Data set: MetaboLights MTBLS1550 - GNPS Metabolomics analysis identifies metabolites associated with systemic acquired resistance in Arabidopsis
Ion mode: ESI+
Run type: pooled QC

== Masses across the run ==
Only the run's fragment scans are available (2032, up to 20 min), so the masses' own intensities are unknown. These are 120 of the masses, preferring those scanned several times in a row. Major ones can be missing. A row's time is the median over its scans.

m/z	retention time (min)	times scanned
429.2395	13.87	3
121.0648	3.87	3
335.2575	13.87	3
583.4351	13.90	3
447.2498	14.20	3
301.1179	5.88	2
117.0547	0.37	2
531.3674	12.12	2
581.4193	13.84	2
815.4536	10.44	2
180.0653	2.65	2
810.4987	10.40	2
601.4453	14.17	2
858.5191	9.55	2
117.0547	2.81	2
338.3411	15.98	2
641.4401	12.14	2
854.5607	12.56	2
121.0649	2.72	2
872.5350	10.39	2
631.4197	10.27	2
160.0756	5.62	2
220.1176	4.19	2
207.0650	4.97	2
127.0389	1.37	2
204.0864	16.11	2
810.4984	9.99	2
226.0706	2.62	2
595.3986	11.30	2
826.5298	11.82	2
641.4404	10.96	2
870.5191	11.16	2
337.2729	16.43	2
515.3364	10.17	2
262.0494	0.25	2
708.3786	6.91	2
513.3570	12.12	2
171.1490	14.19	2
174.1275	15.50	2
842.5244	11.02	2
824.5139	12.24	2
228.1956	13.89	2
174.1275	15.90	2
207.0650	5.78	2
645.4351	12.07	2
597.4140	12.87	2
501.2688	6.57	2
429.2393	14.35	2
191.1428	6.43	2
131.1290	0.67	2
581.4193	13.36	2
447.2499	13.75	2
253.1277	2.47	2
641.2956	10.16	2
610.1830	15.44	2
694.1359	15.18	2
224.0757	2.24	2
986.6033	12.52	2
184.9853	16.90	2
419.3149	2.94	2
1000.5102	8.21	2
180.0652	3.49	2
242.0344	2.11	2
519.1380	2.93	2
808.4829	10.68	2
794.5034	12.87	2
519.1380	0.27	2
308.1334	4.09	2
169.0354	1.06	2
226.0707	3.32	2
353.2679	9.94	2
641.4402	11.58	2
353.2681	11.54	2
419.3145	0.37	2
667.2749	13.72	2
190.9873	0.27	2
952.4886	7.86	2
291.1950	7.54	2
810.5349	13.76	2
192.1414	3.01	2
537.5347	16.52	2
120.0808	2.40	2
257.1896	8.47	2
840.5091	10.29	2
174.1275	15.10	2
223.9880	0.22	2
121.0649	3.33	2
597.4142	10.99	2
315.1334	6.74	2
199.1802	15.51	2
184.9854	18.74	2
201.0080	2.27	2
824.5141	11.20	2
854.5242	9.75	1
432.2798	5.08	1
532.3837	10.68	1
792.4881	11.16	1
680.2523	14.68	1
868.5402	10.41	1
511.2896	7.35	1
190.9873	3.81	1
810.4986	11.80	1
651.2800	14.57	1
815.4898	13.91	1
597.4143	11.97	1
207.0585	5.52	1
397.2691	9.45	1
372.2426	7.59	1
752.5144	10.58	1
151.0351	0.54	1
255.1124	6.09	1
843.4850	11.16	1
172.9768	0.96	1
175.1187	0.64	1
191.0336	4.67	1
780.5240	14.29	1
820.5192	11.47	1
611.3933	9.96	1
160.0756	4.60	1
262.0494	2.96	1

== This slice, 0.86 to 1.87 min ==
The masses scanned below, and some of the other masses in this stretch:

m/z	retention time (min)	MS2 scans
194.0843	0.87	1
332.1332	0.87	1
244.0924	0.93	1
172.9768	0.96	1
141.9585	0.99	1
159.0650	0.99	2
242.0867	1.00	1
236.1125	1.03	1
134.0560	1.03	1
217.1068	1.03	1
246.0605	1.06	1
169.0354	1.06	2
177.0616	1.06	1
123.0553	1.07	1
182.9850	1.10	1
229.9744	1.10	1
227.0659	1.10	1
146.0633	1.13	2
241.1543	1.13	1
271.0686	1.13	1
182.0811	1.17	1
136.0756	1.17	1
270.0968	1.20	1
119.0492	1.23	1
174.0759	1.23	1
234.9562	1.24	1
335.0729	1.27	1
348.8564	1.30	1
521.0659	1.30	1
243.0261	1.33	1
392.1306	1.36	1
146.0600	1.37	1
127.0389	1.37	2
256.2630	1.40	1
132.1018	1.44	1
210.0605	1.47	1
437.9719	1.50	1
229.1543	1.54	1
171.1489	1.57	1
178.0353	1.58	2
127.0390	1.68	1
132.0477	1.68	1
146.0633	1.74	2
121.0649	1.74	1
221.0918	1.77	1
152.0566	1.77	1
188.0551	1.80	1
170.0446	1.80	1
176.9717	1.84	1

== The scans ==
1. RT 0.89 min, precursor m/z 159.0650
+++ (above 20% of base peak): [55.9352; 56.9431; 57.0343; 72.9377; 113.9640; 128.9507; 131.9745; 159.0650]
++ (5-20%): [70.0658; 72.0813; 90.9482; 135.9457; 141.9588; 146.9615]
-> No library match. No formula scored well.

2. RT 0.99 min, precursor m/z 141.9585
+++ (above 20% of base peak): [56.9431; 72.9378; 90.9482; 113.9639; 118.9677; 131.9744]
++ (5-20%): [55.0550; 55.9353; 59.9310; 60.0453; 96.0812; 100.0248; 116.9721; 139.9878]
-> Likely inorganic or metal-containing ion. Estimated probability 0.80.

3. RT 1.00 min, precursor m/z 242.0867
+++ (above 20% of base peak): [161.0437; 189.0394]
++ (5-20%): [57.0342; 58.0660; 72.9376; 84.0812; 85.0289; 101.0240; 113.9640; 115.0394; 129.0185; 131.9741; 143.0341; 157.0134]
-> Fragment formulas: 189.0394 C7H9O6+, 143.0341 C6H7O4+, 115.0394 C5H7O3+. Ion C7H16NO8+, likely [M+NH4]+ of C7H12O8; structure open. Estimated probability 0.98.

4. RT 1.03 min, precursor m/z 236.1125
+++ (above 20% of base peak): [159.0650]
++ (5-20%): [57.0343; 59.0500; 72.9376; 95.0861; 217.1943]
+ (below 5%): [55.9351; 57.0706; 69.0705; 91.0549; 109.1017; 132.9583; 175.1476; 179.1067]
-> Assigned product ions: 159.0650 C7H11O4+, 95.0861 C7H11+. Ion formula C9H18NO6+; adduct and structure open. Estimated probability 0.98.
Ranked candidates for C9H14O6 [M+NH4]+: triacetin, CC(=O)OCC(COC(C)=O)OC(C)=O 33% | none of these 67%

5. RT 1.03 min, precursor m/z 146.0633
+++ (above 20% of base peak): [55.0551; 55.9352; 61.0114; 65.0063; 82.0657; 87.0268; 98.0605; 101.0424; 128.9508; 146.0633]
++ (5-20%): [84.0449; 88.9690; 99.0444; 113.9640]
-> Fragment formulas: 61.0114 C2H5S+, 55.0551 C4H7+. Ion formula C6H12NOS+; adduct and structure open. Estimated probability 0.98.

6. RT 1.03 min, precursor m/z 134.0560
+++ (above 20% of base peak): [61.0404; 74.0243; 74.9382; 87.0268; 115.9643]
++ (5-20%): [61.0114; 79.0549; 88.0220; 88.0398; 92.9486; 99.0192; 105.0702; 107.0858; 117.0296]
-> Assigned ions: 117.0296 C3H5N2O3+, 99.0192 C3H3N2O2+, 74.0243 C2H4NO2+. Ion C3H8N3O3+, likely [M+H]+ of C3H7N3O3; structure open. Estimated probability 0.75.
Ranked candidates for C3H7N3O3 [M+H]+: 2-ureidoglycine, NC(=O)NC(N)C(=O)O 24% | none of these 76%

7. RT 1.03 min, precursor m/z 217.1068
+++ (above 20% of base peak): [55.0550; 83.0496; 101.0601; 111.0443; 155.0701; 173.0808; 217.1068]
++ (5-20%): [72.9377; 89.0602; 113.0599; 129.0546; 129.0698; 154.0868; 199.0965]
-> Peaks explained: 173.0808 C8H13O4+, 155.0701 C8H11O3+. Ion formula C10H17O5+; adduct and structure open. Estimated probability 0.99.

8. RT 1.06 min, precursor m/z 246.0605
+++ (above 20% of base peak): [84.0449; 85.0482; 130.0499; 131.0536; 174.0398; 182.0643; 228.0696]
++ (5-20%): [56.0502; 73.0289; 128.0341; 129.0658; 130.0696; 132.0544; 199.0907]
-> Assigned ions: 174.0398 C6H8NO5+, 130.0499 C5H8NO3+, 84.0449 C4H6NO+. Ion formula probably C9H12NO7+. Estimated probability 0.53.

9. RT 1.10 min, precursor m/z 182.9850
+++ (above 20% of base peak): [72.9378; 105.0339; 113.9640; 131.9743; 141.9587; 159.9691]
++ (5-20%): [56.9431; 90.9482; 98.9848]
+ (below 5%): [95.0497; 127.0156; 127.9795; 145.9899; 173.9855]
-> Likely inorganic or metal-containing ion. Estimated probability 0.80.

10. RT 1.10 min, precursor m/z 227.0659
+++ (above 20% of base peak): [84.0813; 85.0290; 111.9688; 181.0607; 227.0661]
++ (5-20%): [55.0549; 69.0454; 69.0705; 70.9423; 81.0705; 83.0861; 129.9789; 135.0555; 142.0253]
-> Fragment formulas: 181.0607 C8H9N2O3+, 85.0290 C4H5O2+, 69.0454 C3H5N2+. Ion formula C9H11N2O5+; adduct and structure open. Estimated probability 0.94.

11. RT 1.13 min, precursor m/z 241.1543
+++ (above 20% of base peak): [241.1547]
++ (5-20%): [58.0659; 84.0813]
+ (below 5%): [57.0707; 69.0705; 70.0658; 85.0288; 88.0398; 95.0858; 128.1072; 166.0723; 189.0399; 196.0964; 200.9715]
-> Peaks explained: 196.0964 C10H14NO3+, 84.0813 C5H10N+, 58.0659 C3H8N+. [M+NH4]+ of C12H17NO3; best candidate, uncertain: Ethamivan, CCN(CC)C(=O)c1ccc(O)c(OC)c1. Estimated probability 0.66.
Ranked candidates for C12H17NO3 [M+NH4]+: Ethamivan, CCN(CC)C(=O)c1ccc(O)c(OC)c1 66% | none of these 34%

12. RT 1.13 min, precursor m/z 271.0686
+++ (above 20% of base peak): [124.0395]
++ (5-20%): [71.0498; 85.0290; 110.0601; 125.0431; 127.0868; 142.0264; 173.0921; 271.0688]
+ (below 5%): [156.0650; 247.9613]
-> Ion C7H16N2O7P+, likely [M+H]+ of C7H15N2O7P; structure open. Estimated probability 0.91. Class: Carboxylic acids and derivatives. A better scan would help confirm this.
Ranked candidates for C7H15N2O7P [M+H]+: NC(CCC(=O)NCCOP(=O)(O)O)C(=O)O (in silico) 16% | NC(=O)CCC(NCCOP(=O)(O)O)C(=O)O (in silico) 3% | none of these 81%

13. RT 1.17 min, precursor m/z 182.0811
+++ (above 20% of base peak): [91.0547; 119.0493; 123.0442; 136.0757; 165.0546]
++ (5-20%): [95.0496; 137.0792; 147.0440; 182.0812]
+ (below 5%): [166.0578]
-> Fragment formulas: 165.0546 C9H9O3+, 136.0757 C8H10NO+. Ion formula C9H12NO3+; adduct and structure open. Estimated probability 1.00. Class: Carboxylic acids and derivatives.

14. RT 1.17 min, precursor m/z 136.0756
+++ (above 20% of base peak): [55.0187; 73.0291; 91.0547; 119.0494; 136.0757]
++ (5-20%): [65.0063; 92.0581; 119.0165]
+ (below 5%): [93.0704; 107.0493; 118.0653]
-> Ion formula C8H10NO+; adduct and structure open. May be an in-source fragment. Estimated probability 1.00.

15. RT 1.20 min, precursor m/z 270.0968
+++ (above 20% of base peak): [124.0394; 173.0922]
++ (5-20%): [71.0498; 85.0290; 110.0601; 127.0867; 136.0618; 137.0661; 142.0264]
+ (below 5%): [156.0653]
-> Ion formula probably C12H16NO6+. Estimated probability 0.74.

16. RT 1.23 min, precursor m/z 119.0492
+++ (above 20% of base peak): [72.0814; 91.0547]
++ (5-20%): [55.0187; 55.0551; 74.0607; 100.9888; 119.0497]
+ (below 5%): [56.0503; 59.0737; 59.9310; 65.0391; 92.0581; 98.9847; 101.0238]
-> Fragment formulas: 91.0547 C7H7+, 55.0187 C3H3O+. Ion formula C8H7O+; adduct and structure open. May be an in-source fragment. Estimated probability 0.99.

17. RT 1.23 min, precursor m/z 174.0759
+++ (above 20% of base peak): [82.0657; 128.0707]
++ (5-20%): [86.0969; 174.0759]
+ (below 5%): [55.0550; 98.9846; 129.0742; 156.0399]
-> Ion C7H12NO4+, likely [M+H]+ of C7H11NO4; structure open. Estimated probability 0.95. Class: Carboxylic acids and derivatives.

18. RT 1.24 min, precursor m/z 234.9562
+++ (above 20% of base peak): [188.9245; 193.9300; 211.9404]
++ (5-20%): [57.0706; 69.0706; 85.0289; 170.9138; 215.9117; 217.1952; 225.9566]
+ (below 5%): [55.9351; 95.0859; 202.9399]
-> Likely inorganic or metal-containing ion. Estimated probability 0.80.

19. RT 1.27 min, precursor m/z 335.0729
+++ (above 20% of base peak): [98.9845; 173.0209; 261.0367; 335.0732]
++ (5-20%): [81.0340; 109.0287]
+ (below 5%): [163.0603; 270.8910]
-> Peaks explained: 261.0367 C6H14O9P+, 173.0209 C3H10O6P+, 98.9845 H4O4P+. Ion C9H20O11P+, likely [M+H]+ of C9H19O11P; structure open. Estimated probability 1.00. Class: Glycerophospholipids.
Ranked candidates for C9H19O11P [M+H]+: Glycerylphosphoinositol, O=P(O)(OCC(O)CO)OC1C(O)C(O)C(O)C(O)C1O 39% | O=P(O)(OCC(O)CO)OC1OC(CO)C(O)C(O)C1O 4% | O=P(O)(OC(CO)CO)OC1C(O)C(O)C(O)C(O)C1O (in silico) 3% | none of these 54%

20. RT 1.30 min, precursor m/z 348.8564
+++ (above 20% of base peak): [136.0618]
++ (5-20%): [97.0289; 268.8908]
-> Likely inorganic or metal-containing ion. Estimated probability 0.80.

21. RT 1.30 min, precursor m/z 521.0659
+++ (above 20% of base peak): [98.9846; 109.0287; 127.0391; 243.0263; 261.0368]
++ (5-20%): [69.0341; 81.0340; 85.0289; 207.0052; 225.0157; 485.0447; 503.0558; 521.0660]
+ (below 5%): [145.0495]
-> Assigned ions: 261.0368 C6H14O9P+, 243.0263 C6H12O8P+, 127.0391 C6H7O3+, 109.0287 C6H5O2+, 98.9846 H4O4P+, 85.0289 C4H5O2+. Ion formula C12H27O18P2+; adduct and structure open. Estimated probability 0.99. Class: Organooxygen compounds.

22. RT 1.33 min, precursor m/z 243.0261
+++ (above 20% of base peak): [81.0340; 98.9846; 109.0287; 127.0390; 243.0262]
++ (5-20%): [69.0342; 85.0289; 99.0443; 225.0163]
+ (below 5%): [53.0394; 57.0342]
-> Assigned product ions: 127.0390 C6H7O3+, 109.0287 C6H5O2+, 98.9846 H4O4P+. Ion formula C6H12O8P+; adduct and structure open. Estimated probability 1.00. Class: Organooxygen compounds.

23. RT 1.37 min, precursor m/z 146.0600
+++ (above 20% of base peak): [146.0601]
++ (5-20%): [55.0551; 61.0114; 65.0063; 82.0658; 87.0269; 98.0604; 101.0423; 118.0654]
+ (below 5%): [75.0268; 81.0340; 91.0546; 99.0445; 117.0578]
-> Fragment formulas: 118.0654 C8H8N+, 91.0546 C7H7+, 81.0340 C5H5O+. Ion formula probably C9H8NO+.

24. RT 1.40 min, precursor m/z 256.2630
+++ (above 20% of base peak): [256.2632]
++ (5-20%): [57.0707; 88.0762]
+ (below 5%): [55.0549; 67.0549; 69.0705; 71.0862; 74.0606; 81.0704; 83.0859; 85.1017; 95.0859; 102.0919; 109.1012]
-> [M+H]+ of C16H33NO; probably Palmitamide, CCCCCCCCCCCCCCCC(N)=O or a near isomer. Estimated probability 0.86. Class: Fatty Acyls.
Ranked candidates for C16H33NO [M+H]+: Palmitamide, CCCCCCCCCCCCCCCC(N)=O 42% | none of these 58%

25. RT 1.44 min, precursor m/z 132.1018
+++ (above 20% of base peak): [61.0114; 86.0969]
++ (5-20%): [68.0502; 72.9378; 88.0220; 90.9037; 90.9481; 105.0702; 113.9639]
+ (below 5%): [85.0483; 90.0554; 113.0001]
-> Ion C6H14NO2+, likely [M+H]+ of C6H13NO2; structure open. Some main peaks are unassigned, so the spectrum may be mixed.

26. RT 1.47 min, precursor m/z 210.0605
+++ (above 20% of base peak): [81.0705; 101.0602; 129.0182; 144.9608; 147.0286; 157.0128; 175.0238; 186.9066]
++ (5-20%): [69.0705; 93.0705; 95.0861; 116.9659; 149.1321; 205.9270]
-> Peaks explained: 175.0238 C6H7O6+, 157.0128 C6H5O5+, 147.0286 C5H7O5+, 129.0182 C5H5O4+. Ion formula C6H12NO7+; adduct and structure open. Estimated probability 0.98.

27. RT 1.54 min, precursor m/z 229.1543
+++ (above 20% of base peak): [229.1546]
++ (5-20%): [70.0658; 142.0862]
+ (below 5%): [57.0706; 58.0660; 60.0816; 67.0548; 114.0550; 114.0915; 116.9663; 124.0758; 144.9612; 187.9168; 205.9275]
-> Assigned ions: 142.0862 C7H12NO2+, 114.0915 C6H12NO+, 114.0550 C5H8NO2+, 70.0658 C4H8N+, 60.0816 C3H10N+, 58.0660 C3H8N+. [M]+ of C11H21N2O3; best candidate, uncertain: Tmap, CC(C(=O)N1CCCC1C(=O)[O-])[N+](C)(C)C. Estimated probability 0.67. Class: Carboxylic acids and derivatives.
Ranked candidates for C11H20N2O3 [M]+: Tmap, CC(C(=O)N1CCCC1C(=O)[O-])[N+](C)(C)C 67% | none of these 33%

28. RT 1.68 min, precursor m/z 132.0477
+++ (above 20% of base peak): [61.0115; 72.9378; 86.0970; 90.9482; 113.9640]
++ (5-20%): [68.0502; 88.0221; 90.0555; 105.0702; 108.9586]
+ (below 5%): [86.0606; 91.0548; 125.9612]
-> Ion formula probably C5H10NOS+. This spectrum alone may not be enough to confirm it. Some main peaks are unassigned, so the spectrum may be mixed.

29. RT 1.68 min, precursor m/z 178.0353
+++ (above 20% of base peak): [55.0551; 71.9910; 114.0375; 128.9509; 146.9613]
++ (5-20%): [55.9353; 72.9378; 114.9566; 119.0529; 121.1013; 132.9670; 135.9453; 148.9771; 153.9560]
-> Fragments: 114.0375 C5H8NS+, 71.9910 C2H2NS+, 55.0551 C4H7+. Likely sulforaphane, C[S+]([O-])CCCCN=C=S (C6H11NOS2, [M+H]+). Estimated probability 0.73.
Ranked candidates for C6H11NOS2 [M+H]+: sulforaphane, C[S+]([O-])CCCCN=C=S 73% | none of these 27%

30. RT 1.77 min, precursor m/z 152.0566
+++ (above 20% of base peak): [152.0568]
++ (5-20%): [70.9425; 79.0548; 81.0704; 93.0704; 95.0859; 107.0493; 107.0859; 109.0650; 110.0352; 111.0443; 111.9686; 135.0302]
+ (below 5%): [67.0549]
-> Ion formula probably C5H6N5O+. A better scan would help confirm this.

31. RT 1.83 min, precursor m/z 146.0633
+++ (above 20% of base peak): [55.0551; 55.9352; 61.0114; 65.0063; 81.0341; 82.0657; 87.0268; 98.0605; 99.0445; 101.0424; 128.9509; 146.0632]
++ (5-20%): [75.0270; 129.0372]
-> Assigned product ions: 82.0657 C5H8N+, 55.0551 C4H7+. Tentatively 5-methylsulfinylpentyl nitrile, C[S+]([O-])CCCCC#N or a related isomer (C6H11NOS, [M+H]+). Estimated probability 0.50.
Ranked candidates for C6H11NOS [M+H]+: 5-methylsulfinylpentyl nitrile, C[S+]([O-])CCCCC#N 24% | CSCCCCC#[N+][O-] (in silico) 3% | none of these 73%

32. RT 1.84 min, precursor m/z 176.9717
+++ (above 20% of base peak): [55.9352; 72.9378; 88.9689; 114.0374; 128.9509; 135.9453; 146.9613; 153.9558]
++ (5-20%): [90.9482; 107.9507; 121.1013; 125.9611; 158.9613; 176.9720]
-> Likely inorganic or metal-containing ion. Estimated probability 0.80.

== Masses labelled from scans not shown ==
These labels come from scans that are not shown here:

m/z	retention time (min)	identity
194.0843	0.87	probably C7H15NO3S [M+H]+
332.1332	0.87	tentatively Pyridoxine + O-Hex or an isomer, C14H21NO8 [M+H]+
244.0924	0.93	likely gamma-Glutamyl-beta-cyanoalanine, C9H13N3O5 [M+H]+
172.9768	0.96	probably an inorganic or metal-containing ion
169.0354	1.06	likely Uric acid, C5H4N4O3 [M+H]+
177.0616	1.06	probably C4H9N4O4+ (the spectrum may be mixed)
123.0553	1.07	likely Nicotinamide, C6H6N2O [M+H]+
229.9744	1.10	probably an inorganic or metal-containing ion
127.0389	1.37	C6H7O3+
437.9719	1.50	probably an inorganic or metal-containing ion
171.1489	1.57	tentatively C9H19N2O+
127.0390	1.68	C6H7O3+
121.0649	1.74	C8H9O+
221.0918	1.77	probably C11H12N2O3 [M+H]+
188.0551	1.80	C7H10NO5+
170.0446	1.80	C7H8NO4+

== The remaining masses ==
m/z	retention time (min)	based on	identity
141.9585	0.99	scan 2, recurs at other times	probably an inorganic or metal-containing ion (perhaps background, or a peak's tail)
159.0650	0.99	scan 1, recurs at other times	not assigned (perhaps background, or a peak's tail)
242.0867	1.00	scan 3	probably C7H12O8 [M+NH4]+
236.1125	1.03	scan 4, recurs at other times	C9H18NO6+ (perhaps background, or a peak's tail)
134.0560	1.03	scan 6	probably C3H7N3O3 [M+H]+
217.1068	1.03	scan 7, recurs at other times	C10H17O5+ (perhaps background, or a peak's tail)
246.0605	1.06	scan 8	tentatively C9H12NO7+
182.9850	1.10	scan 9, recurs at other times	probably an inorganic or metal-containing ion (perhaps background, or a peak's tail)
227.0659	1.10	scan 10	C9H11N2O5+
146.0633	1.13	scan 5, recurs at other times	C6H12NOS+ (perhaps background, or a peak's tail)
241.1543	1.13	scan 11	tentatively Ethamivan, C12H17NO3 [M+NH4]+
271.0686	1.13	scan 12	probably C7H15N2O7P [M+H]+
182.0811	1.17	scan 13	C9H12NO3+
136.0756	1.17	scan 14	C8H10NO+
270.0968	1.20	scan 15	tentatively C12H16NO6+
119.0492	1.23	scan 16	C8H7O+
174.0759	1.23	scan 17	probably C7H11NO4 [M+H]+
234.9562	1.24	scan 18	probably an inorganic or metal-containing ion
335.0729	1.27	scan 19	probably C9H19O11P [M+H]+
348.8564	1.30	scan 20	probably an inorganic or metal-containing ion
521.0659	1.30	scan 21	C12H27O18P2+
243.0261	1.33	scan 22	C6H12O8P+
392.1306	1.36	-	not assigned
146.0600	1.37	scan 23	tentatively C9H8NO+
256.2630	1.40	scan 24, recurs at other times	likely Palmitamide or an isomer, C16H33NO [M+H]+, usually a lab contaminant (perhaps background, or a peak's tail)
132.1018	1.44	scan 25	probably C6H13NO2 [M+H]+ (the spectrum may be mixed)
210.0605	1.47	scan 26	C6H12NO7+
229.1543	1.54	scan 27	tentatively Tmap, C11H21N2O3 [M]+
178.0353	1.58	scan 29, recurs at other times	likely sulforaphane, C6H11NOS2 [M+H]+ (perhaps background, or a peak's tail)
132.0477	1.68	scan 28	tentatively C5H10NOS+ (the spectrum may be mixed)
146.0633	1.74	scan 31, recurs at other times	tentatively 5-methylsulfinylpentyl nitrile or an isomer, C6H11NOS [M+H]+ (perhaps background, or a peak's tail)
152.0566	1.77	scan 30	tentatively C5H6N5O+
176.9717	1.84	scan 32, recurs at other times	probably an inorganic or metal-containing ion (perhaps background, or a peak's tail)